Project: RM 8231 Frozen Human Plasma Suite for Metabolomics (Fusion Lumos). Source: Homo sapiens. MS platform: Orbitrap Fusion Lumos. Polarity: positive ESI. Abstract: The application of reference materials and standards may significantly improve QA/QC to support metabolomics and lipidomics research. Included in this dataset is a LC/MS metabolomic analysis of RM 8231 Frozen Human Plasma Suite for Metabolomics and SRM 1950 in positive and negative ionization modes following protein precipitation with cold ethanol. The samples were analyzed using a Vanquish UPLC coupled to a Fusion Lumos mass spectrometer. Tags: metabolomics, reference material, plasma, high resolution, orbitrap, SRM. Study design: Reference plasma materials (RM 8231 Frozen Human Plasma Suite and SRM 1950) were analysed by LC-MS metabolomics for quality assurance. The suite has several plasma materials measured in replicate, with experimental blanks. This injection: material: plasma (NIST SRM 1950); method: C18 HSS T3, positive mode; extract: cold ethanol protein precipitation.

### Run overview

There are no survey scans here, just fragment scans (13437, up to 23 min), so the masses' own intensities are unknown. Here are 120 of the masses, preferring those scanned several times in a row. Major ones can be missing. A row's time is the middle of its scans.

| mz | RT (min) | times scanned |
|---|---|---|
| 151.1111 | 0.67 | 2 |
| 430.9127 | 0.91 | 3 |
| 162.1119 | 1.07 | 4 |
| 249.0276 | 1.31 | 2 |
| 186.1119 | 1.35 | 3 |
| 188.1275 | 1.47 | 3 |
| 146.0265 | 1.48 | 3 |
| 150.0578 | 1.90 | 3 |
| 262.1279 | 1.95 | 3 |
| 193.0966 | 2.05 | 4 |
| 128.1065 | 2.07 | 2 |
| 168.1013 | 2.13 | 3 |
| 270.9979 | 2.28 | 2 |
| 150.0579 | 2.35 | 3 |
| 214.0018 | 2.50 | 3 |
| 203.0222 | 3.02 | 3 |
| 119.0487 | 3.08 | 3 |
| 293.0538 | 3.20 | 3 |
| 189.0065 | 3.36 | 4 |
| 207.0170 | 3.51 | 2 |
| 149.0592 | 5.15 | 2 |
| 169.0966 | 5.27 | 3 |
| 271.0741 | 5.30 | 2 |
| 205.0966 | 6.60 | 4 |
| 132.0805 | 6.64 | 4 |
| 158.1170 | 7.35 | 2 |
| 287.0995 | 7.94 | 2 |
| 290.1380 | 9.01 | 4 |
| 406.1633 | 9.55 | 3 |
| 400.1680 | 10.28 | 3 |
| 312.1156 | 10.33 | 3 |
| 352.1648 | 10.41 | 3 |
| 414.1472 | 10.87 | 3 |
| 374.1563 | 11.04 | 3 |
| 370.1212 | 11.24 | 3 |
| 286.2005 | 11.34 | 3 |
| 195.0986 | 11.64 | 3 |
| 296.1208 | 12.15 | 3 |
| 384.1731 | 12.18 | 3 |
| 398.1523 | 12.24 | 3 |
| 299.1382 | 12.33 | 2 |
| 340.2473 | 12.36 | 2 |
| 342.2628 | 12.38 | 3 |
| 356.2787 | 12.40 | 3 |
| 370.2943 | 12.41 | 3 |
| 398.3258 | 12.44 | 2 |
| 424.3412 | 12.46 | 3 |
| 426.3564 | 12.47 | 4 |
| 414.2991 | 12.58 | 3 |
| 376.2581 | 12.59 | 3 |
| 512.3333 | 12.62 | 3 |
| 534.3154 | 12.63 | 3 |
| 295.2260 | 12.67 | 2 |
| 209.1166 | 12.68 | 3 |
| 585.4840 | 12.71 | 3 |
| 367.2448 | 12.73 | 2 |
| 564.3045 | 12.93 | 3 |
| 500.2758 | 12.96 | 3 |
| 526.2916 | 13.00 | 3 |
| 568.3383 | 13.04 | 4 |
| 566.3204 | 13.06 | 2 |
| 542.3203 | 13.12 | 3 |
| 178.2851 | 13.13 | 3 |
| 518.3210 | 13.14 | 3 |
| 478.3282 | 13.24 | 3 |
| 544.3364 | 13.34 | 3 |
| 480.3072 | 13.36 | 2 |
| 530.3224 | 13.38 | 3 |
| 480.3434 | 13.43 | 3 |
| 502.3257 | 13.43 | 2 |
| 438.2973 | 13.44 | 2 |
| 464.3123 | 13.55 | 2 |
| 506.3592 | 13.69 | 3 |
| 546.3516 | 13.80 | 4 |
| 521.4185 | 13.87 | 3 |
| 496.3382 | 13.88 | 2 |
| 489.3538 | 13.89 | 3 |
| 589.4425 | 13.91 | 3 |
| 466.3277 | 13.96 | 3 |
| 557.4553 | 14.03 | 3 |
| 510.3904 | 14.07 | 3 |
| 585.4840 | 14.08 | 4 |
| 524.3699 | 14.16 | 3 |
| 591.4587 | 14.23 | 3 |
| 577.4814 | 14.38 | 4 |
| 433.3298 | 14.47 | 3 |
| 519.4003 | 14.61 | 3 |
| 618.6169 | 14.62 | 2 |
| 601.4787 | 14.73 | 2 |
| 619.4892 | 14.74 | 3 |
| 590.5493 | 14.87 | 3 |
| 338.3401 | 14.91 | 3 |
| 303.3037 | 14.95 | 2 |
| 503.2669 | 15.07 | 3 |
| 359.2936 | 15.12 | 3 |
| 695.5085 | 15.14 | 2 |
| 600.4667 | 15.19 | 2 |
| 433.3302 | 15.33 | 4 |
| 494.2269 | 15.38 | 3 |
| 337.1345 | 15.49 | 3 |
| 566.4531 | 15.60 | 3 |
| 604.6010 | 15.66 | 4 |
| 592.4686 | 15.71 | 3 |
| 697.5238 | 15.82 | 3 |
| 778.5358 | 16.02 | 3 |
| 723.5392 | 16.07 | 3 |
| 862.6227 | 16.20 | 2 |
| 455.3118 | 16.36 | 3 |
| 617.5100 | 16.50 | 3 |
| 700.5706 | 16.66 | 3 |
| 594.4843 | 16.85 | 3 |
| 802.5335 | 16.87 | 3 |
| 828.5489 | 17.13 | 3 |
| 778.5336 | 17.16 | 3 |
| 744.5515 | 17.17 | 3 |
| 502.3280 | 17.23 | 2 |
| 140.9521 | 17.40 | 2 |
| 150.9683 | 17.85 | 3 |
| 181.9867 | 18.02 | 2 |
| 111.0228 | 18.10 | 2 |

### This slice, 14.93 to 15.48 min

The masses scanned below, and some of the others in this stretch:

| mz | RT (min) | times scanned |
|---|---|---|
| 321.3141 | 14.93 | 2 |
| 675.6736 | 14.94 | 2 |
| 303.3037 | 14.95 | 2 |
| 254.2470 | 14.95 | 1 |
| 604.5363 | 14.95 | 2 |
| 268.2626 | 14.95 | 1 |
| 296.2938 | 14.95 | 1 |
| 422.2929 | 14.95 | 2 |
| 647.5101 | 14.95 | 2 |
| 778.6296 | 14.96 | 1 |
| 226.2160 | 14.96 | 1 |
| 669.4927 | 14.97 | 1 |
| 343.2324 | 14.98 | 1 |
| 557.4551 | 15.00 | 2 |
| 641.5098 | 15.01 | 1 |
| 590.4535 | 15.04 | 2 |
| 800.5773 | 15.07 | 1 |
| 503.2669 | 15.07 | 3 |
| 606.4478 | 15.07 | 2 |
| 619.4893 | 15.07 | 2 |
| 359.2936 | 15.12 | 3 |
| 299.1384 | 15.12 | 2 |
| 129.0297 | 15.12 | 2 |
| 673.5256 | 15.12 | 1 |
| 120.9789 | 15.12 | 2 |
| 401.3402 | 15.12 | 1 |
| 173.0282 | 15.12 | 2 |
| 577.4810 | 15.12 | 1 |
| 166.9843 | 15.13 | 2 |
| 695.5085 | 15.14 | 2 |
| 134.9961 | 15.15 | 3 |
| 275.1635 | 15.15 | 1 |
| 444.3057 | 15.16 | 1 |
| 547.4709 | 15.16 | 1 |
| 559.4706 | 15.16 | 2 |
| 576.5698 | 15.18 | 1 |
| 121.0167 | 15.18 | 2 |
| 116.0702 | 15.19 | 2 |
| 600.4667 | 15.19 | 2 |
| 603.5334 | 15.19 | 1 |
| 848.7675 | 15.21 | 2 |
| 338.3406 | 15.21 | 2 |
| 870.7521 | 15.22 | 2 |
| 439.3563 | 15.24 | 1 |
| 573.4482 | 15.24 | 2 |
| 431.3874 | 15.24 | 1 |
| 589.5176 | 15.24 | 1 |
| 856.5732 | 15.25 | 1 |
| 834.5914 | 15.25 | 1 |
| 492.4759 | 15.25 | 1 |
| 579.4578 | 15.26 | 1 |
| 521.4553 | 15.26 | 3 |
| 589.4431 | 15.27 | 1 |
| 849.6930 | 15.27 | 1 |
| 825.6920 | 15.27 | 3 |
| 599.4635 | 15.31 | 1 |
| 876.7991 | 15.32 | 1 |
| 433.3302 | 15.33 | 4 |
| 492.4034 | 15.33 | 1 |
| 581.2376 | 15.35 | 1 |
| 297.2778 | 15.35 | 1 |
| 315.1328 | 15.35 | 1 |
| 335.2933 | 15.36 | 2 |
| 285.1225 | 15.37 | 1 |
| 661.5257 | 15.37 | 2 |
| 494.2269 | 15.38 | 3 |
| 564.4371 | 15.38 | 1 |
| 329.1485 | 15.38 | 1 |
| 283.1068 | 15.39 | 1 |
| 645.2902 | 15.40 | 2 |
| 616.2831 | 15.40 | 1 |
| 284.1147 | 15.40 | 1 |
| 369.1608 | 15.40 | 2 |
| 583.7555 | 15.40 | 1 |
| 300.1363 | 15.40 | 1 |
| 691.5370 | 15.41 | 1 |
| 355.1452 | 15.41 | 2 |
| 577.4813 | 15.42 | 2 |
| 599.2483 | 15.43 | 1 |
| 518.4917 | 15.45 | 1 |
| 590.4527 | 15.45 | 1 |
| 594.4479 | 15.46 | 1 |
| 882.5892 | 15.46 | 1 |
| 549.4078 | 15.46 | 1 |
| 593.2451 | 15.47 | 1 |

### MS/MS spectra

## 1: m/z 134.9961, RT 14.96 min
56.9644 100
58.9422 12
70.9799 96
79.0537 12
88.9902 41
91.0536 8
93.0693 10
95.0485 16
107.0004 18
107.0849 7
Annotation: Probably not a sample metabolite as such: calcium adduct ion, CaC2H7O4+.

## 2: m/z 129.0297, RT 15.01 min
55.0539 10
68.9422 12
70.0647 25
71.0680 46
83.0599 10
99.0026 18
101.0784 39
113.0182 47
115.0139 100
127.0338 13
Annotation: Probably not a sample metabolite as such: magnesium adduct ion, MgC6H5N2+.

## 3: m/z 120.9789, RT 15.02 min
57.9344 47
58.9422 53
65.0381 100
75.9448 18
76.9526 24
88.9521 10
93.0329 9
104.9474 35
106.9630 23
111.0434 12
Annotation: Likely inorganic or metal-containing ion. This scan alone may not settle the call.

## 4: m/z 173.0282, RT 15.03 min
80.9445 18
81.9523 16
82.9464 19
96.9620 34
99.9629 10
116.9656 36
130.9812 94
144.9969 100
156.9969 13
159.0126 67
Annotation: Likely inorganic or metal-containing ion. This scan alone may not settle the call.

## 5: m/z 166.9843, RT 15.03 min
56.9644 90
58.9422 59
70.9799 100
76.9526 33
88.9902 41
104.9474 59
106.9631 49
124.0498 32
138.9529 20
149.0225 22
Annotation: Likely inorganic or metal-containing ion.

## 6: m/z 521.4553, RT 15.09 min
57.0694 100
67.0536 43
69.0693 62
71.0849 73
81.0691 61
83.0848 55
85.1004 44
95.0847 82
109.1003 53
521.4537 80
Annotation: Fragments with one fitting formula: 109.1003 C8H13+, 95.0847 C7H11+, 85.1004 C6H13+, 83.0848 C6H11+, 81.0691 C6H9+, 71.0849 C5H11+, 69.0693 C5H9+, 67.0536 C5H7+, 57.0694 C4H9+.

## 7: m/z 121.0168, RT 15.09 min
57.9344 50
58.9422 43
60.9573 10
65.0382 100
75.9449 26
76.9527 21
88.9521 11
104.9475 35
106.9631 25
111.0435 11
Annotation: Likely inorganic or metal-containing ion.

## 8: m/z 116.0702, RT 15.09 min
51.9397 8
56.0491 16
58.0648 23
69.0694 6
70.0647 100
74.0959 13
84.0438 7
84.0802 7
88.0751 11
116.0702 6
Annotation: [M+H]+ of C5H9NO2; best candidate, uncertain: Proline, O=C(O)C1CCCN1. Likely class: Carboxylic acids and derivatives.
Peaks:
116.0702 C5H10NO2+ precursor
88.0751 C4H10NO+ (CO lost)
84.0438 C4H6NO+ (CH4O lost)
70.0647 C4H8N+ (CH2O2 lost)
58.0648 C3H8N+ (C2H2O2 lost)
56.0491 C3H6N+ (C2H4O2 lost)
Chance of each structure for C5H9NO2 [M+H]+:
Proline, O=C(O)C1CCCN1 (68%)
not listed (32%)

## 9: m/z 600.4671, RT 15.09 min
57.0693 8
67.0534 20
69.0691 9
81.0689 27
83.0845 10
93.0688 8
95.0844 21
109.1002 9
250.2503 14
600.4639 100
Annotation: Tentative composition C36H64NaO5+. The selected precursor is its M+1 isotope peak.

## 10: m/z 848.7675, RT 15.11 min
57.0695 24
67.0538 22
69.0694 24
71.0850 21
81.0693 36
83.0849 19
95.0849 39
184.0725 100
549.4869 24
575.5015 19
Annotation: Fragments with one fitting formula: 95.0849 C7H11+, 83.0849 C6H11+, 81.0693 C6H9+, 71.0850 C5H11+, 69.0694 C5H9+, 67.0538 C5H7+, 57.0695 C4H9+.

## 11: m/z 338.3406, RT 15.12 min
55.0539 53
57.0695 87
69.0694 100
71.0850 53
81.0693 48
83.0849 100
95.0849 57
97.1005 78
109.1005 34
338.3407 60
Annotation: C22H44NO+; most likely C22H43NO as [M+H]+. No structure assigned. Likely class: Fatty Acyls.
Peaks:
338.3407 C22H44NO+ precursor
109.1005 C8H13+
97.1005 C7H13+
95.0849 C7H11+
83.0849 C6H11+
81.0693 C6H9+
71.0850 C5H11+
69.0694 C5H9+
57.0695 C4H9+
55.0539 C4H7+

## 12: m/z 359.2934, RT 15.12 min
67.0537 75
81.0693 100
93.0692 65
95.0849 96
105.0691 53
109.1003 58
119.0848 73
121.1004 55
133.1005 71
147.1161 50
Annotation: The ion is C24H39O2+.
Peaks:
147.1161 C11H15+
133.1005 C10H13+
121.1004 C9H13+
119.0848 C9H11+
109.1003 C8H13+
105.0691 C8H9+
95.0849 C7H11+
93.0692 C7H9+
81.0693 C6H9+
67.0537 C5H7+

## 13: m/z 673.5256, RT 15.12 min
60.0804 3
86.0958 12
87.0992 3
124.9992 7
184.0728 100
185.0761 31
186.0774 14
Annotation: sphingomyelin; SM 32:2;O2; C37H73N2O6P; [M+H]+.
Peaks:
184.0728 C5H15NO4P+
124.9992 C2H6O4P+
86.0958 C5H12N+

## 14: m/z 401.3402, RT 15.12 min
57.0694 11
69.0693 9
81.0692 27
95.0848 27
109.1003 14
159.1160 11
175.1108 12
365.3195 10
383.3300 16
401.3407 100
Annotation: Likely 7-Oxocholesterol, CC(C)CCCC(C)C1CCC2C3C(=O)C=C4CC(O)CCC4(C)C3CCC12C or a close isomer (C27H44O2, [M+H]+). Likely class: Steroids and steroid derivatives.
Peaks:
401.3407 C27H45O2+ precursor
175.1108 C12H15O+
159.1160 C12H15+
109.1003 C8H13+
95.0848 C7H11+
81.0692 C6H9+
69.0693 C5H9+
57.0694 C4H9+
Chance of each structure for C27H44O2 [M+H]+:
7-Oxocholesterol, CC(C)CCCC(C)C1CCC2C3C(=O)C=C4CC(O)CCC4(C)C3CCC12C (45%)
CC(C)CCCC(C)C1CCC2C3C(=O)C4OC45CCCCC5(C)C3CCC12C (6%)
7-Dehydrocholesterol 5,6-oxide, CC(C)CCCC(C)C1CCC2C3=CC4OC45CC(O)CCC5(C)C3CCC21C (4%)
not listed (45%)

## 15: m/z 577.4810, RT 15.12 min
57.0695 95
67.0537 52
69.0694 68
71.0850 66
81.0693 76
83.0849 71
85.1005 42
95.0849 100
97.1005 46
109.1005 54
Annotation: The ion is C36H65O5+. Likely class: Glycerolipids.
Peaks:
109.1005 C8H13+
97.1005 C7H13+
95.0849 C7H11+
85.1005 C6H13+
83.0849 C6H11+
81.0693 C6H9+
71.0850 C5H11+
69.0694 C5H9+
67.0537 C5H7+
57.0695 C4H9+

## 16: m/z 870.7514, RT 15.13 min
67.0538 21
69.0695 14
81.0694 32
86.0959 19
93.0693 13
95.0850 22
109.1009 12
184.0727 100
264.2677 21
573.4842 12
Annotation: Fragments with one fitting formula: 109.1009 C8H13+, 95.0850 C7H11+, 93.0693 C7H9+, 86.0959 C5H12N+, 81.0694 C6H9+, 69.0695 C5H9+, 67.0538 C5H7+.

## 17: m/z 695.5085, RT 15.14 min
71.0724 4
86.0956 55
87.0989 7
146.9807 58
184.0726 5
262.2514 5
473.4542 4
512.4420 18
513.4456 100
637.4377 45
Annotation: Comes out with scan 13, and the two masses fit one molecule, C37H73N2O6P, as [M+H]+ there and [M+Na]+ here. So this ion is probably C37H73N2NaO6P+.

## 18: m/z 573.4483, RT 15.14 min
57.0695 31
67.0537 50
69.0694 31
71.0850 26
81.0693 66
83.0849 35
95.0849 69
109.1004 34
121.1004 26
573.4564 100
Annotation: Formula candidates: C36H61O5+ 0.81. If C36H61O5+: peaks explained: 121.1004 C9H13+, 109.1004 C8H13+, 95.0849 C7H11+, 83.0849 C6H11+, 81.0693 C6H9+, 71.0850 C5H11+, 69.0694 C5H9+, 67.0537 C5H7+, 57.0695 C4H9+.

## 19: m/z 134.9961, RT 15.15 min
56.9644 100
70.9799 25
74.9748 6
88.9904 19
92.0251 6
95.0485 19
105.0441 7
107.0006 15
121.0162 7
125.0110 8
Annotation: Probably not a sample metabolite as such: calcium adduct ion, CaC2H7O4+.

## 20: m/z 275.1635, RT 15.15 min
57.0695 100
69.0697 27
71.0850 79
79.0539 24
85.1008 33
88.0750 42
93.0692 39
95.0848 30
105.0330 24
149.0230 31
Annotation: Fragments with one fitting formula: 95.0848 C7H11+, 93.0692 C7H9+, 88.0750 C4H10NO+, 85.1008 C6H13+, 79.0539 C6H7+, 71.0850 C5H11+, 69.0697 C5H9+, 57.0695 C4H9+.

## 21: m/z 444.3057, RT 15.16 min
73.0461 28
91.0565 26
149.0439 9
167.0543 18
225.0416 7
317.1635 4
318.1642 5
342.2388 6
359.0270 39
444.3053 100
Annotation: Likely siloxane background ion.

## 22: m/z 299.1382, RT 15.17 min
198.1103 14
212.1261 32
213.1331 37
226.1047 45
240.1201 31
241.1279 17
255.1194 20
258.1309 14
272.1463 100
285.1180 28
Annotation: Tentative composition C17H19N2O3+. This scan alone may not settle the call. Some main peaks are unassigned, so the spectrum may be mixed.

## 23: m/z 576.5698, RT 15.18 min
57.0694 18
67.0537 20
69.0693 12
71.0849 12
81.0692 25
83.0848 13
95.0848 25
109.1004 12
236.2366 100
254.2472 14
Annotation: C38H74NO2+; most likely C38H75NO3 as [M+H-H2O]+. No structure assigned.
Peaks:
254.2472 C16H32NO+
236.2366 C16H30N+
109.1004 C8H13+
95.0848 C7H11+
83.0848 C6H11+
81.0692 C6H9+
71.0849 C5H11+
69.0693 C5H9+
67.0537 C5H7+
57.0694 C4H9+

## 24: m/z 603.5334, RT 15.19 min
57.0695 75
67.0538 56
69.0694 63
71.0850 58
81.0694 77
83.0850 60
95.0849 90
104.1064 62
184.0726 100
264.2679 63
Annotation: Fragments with one fitting formula: 104.1064 C5H14NO+, 95.0849 C7H11+, 83.0850 C6H11+, 81.0694 C6H9+, 71.0850 C5H11+, 69.0694 C5H9+, 67.0538 C5H7+, 57.0695 C4H9+. Often a marker: 104.1064 (choline); isomers are possible.

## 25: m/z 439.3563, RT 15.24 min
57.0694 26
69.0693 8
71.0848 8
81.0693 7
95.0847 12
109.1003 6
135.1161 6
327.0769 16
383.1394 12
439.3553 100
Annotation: The ion is C30H47O2+.
Peaks:
439.3553 C30H47O2+ precursor
135.1161 C10H15+
109.1003 C8H13+
95.0847 C7H11+
81.0693 C6H9+
71.0848 C5H11+
69.0693 C5H9+
57.0694 C4H9+

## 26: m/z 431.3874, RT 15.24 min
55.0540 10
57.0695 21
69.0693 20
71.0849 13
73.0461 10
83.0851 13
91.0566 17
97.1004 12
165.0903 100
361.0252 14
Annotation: alpha-Tocopherol, Cc1c(C)c2c(c(C)c1O)CCC(C)(CCCC(C)CCCC(C)CCCC(C)C)O2 or a close isomer (C29H50O2, [M+H]+). Likely class: Prenol lipids.
Peaks:
165.0903 C10H13O2+
97.1004 C7H13+
83.0851 C6H11+
71.0849 C5H11+
69.0693 C5H9+
57.0695 C4H9+
55.0540 C4H7+
Chance of each structure for C29H50O2 [M+H]+:
alpha-Tocopherol, Cc1c(C)c2c(c(C)c1O)CCC(C)(CCCC(C)CCCC(C)CCCC(C)C)O2 (30%)
COc1cc2c(c(C)c1C)OC(C)(CCCC(C)CCCC(C)CCCC(C)C)CC2 (3%)
not listed (67%)

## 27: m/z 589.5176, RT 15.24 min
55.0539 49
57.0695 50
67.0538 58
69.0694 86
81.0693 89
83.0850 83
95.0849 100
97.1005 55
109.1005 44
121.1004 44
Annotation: C38H69O4+; most likely C38H70O5 as [M+H-H2O]+. No structure assigned. Likely class: Glycerolipids.
Peaks:
121.1004 C9H13+
109.1005 C8H13+
97.1005 C7H13+
95.0849 C7H11+
83.0850 C6H11+
81.0693 C6H9+
69.0694 C5H9+
67.0538 C5H7+
57.0695 C4H9+
55.0539 C4H7+

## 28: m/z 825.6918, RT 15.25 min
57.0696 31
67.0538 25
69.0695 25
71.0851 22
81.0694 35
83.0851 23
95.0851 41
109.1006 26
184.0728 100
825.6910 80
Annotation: Fragments with one fitting formula: 109.1006 C8H13+, 95.0851 C7H11+, 83.0851 C6H11+, 81.0694 C6H9+, 71.0851 C5H11+, 69.0695 C5H9+, 67.0538 C5H7+, 57.0696 C4H9+.

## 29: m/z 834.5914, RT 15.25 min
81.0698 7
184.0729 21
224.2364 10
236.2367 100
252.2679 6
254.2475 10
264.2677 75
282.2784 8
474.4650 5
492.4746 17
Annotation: C44H84NO13+; most likely C44H83NO13 as [M+H]+. No structure assigned. Likely class: Sphingolipids.
Peaks:
492.4746 C32H62NO2+
474.4650 C32H60NO+
264.2677 C18H34N+
252.2679 C17H34N+
236.2367 C16H30N+
224.2364 C15H30N+
81.0698 C6H9+

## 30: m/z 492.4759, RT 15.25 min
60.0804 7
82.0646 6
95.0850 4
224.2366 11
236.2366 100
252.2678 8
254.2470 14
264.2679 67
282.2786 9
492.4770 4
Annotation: The ion is C32H62NO2+. Likely class: Sphingolipids.
Peaks:
492.4770 C32H62NO2+ precursor
264.2679 C18H34N+
254.2470 C16H32NO+
252.2678 C17H34N+
236.2366 C16H30N+
224.2366 C15H30N+
95.0850 C7H11+
82.0646 C5H8N+
60.0804 C3H10N+

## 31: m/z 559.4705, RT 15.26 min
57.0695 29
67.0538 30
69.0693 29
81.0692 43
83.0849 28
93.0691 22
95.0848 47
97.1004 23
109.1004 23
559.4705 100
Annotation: Tentative composition C36H63O4+. Another ion of the same compound would help confirm this.
Peaks:
559.4705 C36H63O4+ precursor
109.1004 C8H13+
97.1004 C7H13+
95.0848 C7H11+
93.0691 C7H9+
83.0849 C6H11+
81.0692 C6H9+
69.0693 C5H9+
67.0538 C5H7+
57.0695 C4H9+

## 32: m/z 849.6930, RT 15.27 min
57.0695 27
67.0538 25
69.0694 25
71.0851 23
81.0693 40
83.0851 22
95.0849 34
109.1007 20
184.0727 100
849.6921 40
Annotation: Fragments with one fitting formula: 109.1007 C8H13+, 95.0849 C7H11+, 83.0851 C6H11+, 81.0693 C6H9+, 71.0851 C5H11+, 69.0694 C5H9+, 67.0538 C5H7+, 57.0695 C4H9+.

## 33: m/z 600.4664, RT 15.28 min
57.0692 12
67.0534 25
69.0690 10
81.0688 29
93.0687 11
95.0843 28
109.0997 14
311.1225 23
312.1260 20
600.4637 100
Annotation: Tentative composition C36H64NaO5+.

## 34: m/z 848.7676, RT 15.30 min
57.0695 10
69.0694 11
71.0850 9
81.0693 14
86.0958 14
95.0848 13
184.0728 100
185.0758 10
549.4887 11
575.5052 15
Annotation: Fragments with one fitting formula: 95.0848 C7H11+, 86.0958 C5H12N+, 81.0693 C6H9+, 71.0850 C5H11+, 69.0694 C5H9+, 57.0695 C4H9+.

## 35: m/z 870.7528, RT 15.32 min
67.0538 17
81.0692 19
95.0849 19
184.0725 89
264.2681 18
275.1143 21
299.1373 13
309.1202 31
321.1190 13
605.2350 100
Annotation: Fragments with one fitting formula: 95.0849 C7H11+, 81.0692 C6H9+, 67.0538 C5H7+.

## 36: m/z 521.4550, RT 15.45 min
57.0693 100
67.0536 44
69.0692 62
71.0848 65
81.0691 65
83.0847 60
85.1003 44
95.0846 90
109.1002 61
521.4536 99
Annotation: The ion is C33H61O4+. Likely class: Glycerolipids.
Peaks:
521.4536 C33H61O4+ precursor
109.1002 C8H13+
95.0846 C7H11+
85.1003 C6H13+
83.0847 C6H11+
81.0691 C6H9+
71.0848 C5H11+
69.0692 C5H9+
67.0536 C5H7+
57.0693 C4H9+

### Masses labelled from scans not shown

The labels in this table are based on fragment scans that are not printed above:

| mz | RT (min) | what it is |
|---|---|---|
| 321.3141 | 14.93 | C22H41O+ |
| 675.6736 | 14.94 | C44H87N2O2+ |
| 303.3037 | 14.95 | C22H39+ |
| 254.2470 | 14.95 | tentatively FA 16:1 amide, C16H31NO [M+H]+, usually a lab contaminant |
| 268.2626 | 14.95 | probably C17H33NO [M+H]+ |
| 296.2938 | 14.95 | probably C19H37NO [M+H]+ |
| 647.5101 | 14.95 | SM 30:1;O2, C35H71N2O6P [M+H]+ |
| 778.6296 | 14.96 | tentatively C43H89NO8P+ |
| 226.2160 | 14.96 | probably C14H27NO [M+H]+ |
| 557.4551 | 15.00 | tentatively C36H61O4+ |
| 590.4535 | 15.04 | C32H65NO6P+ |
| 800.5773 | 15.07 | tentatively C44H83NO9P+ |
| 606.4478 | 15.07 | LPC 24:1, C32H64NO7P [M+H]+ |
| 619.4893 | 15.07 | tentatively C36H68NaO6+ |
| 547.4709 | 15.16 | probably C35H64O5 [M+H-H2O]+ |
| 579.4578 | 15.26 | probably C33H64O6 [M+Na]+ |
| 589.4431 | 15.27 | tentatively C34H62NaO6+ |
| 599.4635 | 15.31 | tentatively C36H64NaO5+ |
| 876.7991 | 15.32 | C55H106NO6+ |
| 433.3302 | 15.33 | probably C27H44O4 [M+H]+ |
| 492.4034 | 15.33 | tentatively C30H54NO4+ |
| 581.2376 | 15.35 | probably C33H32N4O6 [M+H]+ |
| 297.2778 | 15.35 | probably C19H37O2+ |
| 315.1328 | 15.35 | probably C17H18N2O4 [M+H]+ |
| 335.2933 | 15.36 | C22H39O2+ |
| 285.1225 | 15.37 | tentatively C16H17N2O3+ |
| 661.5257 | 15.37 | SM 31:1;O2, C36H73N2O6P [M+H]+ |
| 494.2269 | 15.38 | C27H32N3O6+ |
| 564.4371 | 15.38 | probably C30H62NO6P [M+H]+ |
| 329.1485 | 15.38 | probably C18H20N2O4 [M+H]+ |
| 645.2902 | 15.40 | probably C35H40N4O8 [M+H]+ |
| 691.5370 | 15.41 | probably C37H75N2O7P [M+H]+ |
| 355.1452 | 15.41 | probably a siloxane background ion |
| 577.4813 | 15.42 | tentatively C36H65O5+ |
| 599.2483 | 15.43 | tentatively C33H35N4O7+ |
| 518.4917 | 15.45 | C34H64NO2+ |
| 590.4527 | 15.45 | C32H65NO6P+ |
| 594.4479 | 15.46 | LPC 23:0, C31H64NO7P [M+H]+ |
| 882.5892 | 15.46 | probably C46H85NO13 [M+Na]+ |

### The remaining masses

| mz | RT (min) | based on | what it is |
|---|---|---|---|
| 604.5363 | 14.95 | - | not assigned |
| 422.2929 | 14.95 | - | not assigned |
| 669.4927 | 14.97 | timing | probably [M+Na]+ of the molecule that gives 647.5101 (SM 30:1;O2) |
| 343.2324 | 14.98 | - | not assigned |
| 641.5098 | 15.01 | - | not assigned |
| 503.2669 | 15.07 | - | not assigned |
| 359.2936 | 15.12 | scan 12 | C24H39O2+ |
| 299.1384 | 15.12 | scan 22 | tentatively C17H19N2O3+ (the spectrum may be mixed) |
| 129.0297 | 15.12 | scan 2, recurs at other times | probably a magnesium adduct ion (perhaps background, or a peak's tail) |
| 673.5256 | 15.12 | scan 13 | SM 32:2;O2, C37H73N2O6P [M+H]+ |
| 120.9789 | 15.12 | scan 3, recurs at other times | probably an inorganic or metal-containing ion (perhaps background, or a peak's tail) |
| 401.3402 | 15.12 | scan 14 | likely 7-Oxocholesterol or an isomer, C27H44O2 [M+H]+ |
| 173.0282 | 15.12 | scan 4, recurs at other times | probably an inorganic or metal-containing ion (perhaps background, or a peak's tail) |
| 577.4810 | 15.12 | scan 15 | C36H65O5+ |
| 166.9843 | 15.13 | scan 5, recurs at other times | probably an inorganic or metal-containing ion (perhaps background, or a peak's tail) |
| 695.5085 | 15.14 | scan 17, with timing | probably [M+Na]+ of the molecule that gives 673.5256 (SM 32:2;O2) |
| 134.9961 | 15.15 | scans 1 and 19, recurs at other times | probably a calcium adduct ion (perhaps background, or a peak's tail) |
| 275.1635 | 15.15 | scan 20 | not assigned |
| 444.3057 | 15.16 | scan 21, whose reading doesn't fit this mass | not assigned |
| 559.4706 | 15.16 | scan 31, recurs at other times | tentatively C36H63O4+ (perhaps background, or a peak's tail) |
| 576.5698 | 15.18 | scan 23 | probably C38H75NO3 [M+H-H2O]+ |
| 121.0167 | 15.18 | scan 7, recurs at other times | probably an inorganic or metal-containing ion (perhaps background, or a peak's tail) |
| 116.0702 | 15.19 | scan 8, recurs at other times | tentatively Proline, C5H9NO2 [M+H]+ (perhaps background, or a peak's tail) |
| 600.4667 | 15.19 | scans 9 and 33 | perhaps an isotope peak of C36H64NaO5+ |
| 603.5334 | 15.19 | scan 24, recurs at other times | not assigned (perhaps background, or a peak's tail) |
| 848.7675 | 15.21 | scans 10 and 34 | not assigned |
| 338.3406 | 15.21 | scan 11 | probably C22H43NO [M+H]+ |
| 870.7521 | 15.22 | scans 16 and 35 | not assigned |
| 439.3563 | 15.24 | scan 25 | C30H47O2+ |
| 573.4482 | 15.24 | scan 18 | not assigned |
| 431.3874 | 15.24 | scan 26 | alpha-Tocopherol or an isomer, C29H50O2 [M+H]+ |
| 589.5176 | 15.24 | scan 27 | probably C38H70O5 [M+H-H2O]+ |
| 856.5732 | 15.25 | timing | probably [M+Na]+ of the molecule that gives 834.5914 (C44H83NO13) |
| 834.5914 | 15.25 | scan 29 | probably C44H83NO13 [M+H]+ |
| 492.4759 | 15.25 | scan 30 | C32H62NO2+ |
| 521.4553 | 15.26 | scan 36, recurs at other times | C33H61O4+ (perhaps background, or a peak's tail) |
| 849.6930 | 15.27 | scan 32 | not assigned |
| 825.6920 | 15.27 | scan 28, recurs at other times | not assigned (perhaps background, or a peak's tail) |
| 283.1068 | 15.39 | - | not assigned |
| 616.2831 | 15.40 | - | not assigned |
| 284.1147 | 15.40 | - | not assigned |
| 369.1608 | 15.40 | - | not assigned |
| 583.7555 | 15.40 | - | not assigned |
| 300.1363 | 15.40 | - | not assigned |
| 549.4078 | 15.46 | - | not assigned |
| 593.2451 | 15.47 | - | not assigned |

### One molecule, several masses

- At 14.95 min, 2 masses probably come from one molecule, SM 30:1;O2 (C35H71N2O6P): 647.5101 [M+H]+ and 669.4927 [M+Na]+.
- At 15.12 min, 2 masses probably come from one molecule, SM 32:2;O2 (C37H73N2O6P): 673.5256 [M+H]+ and 695.5085 [M+Na]+.
- At 15.25 min, 2 masses probably come from one molecule, C44H83NO13: 834.5914 [M+H]+ and 856.5732 [M+Na]+.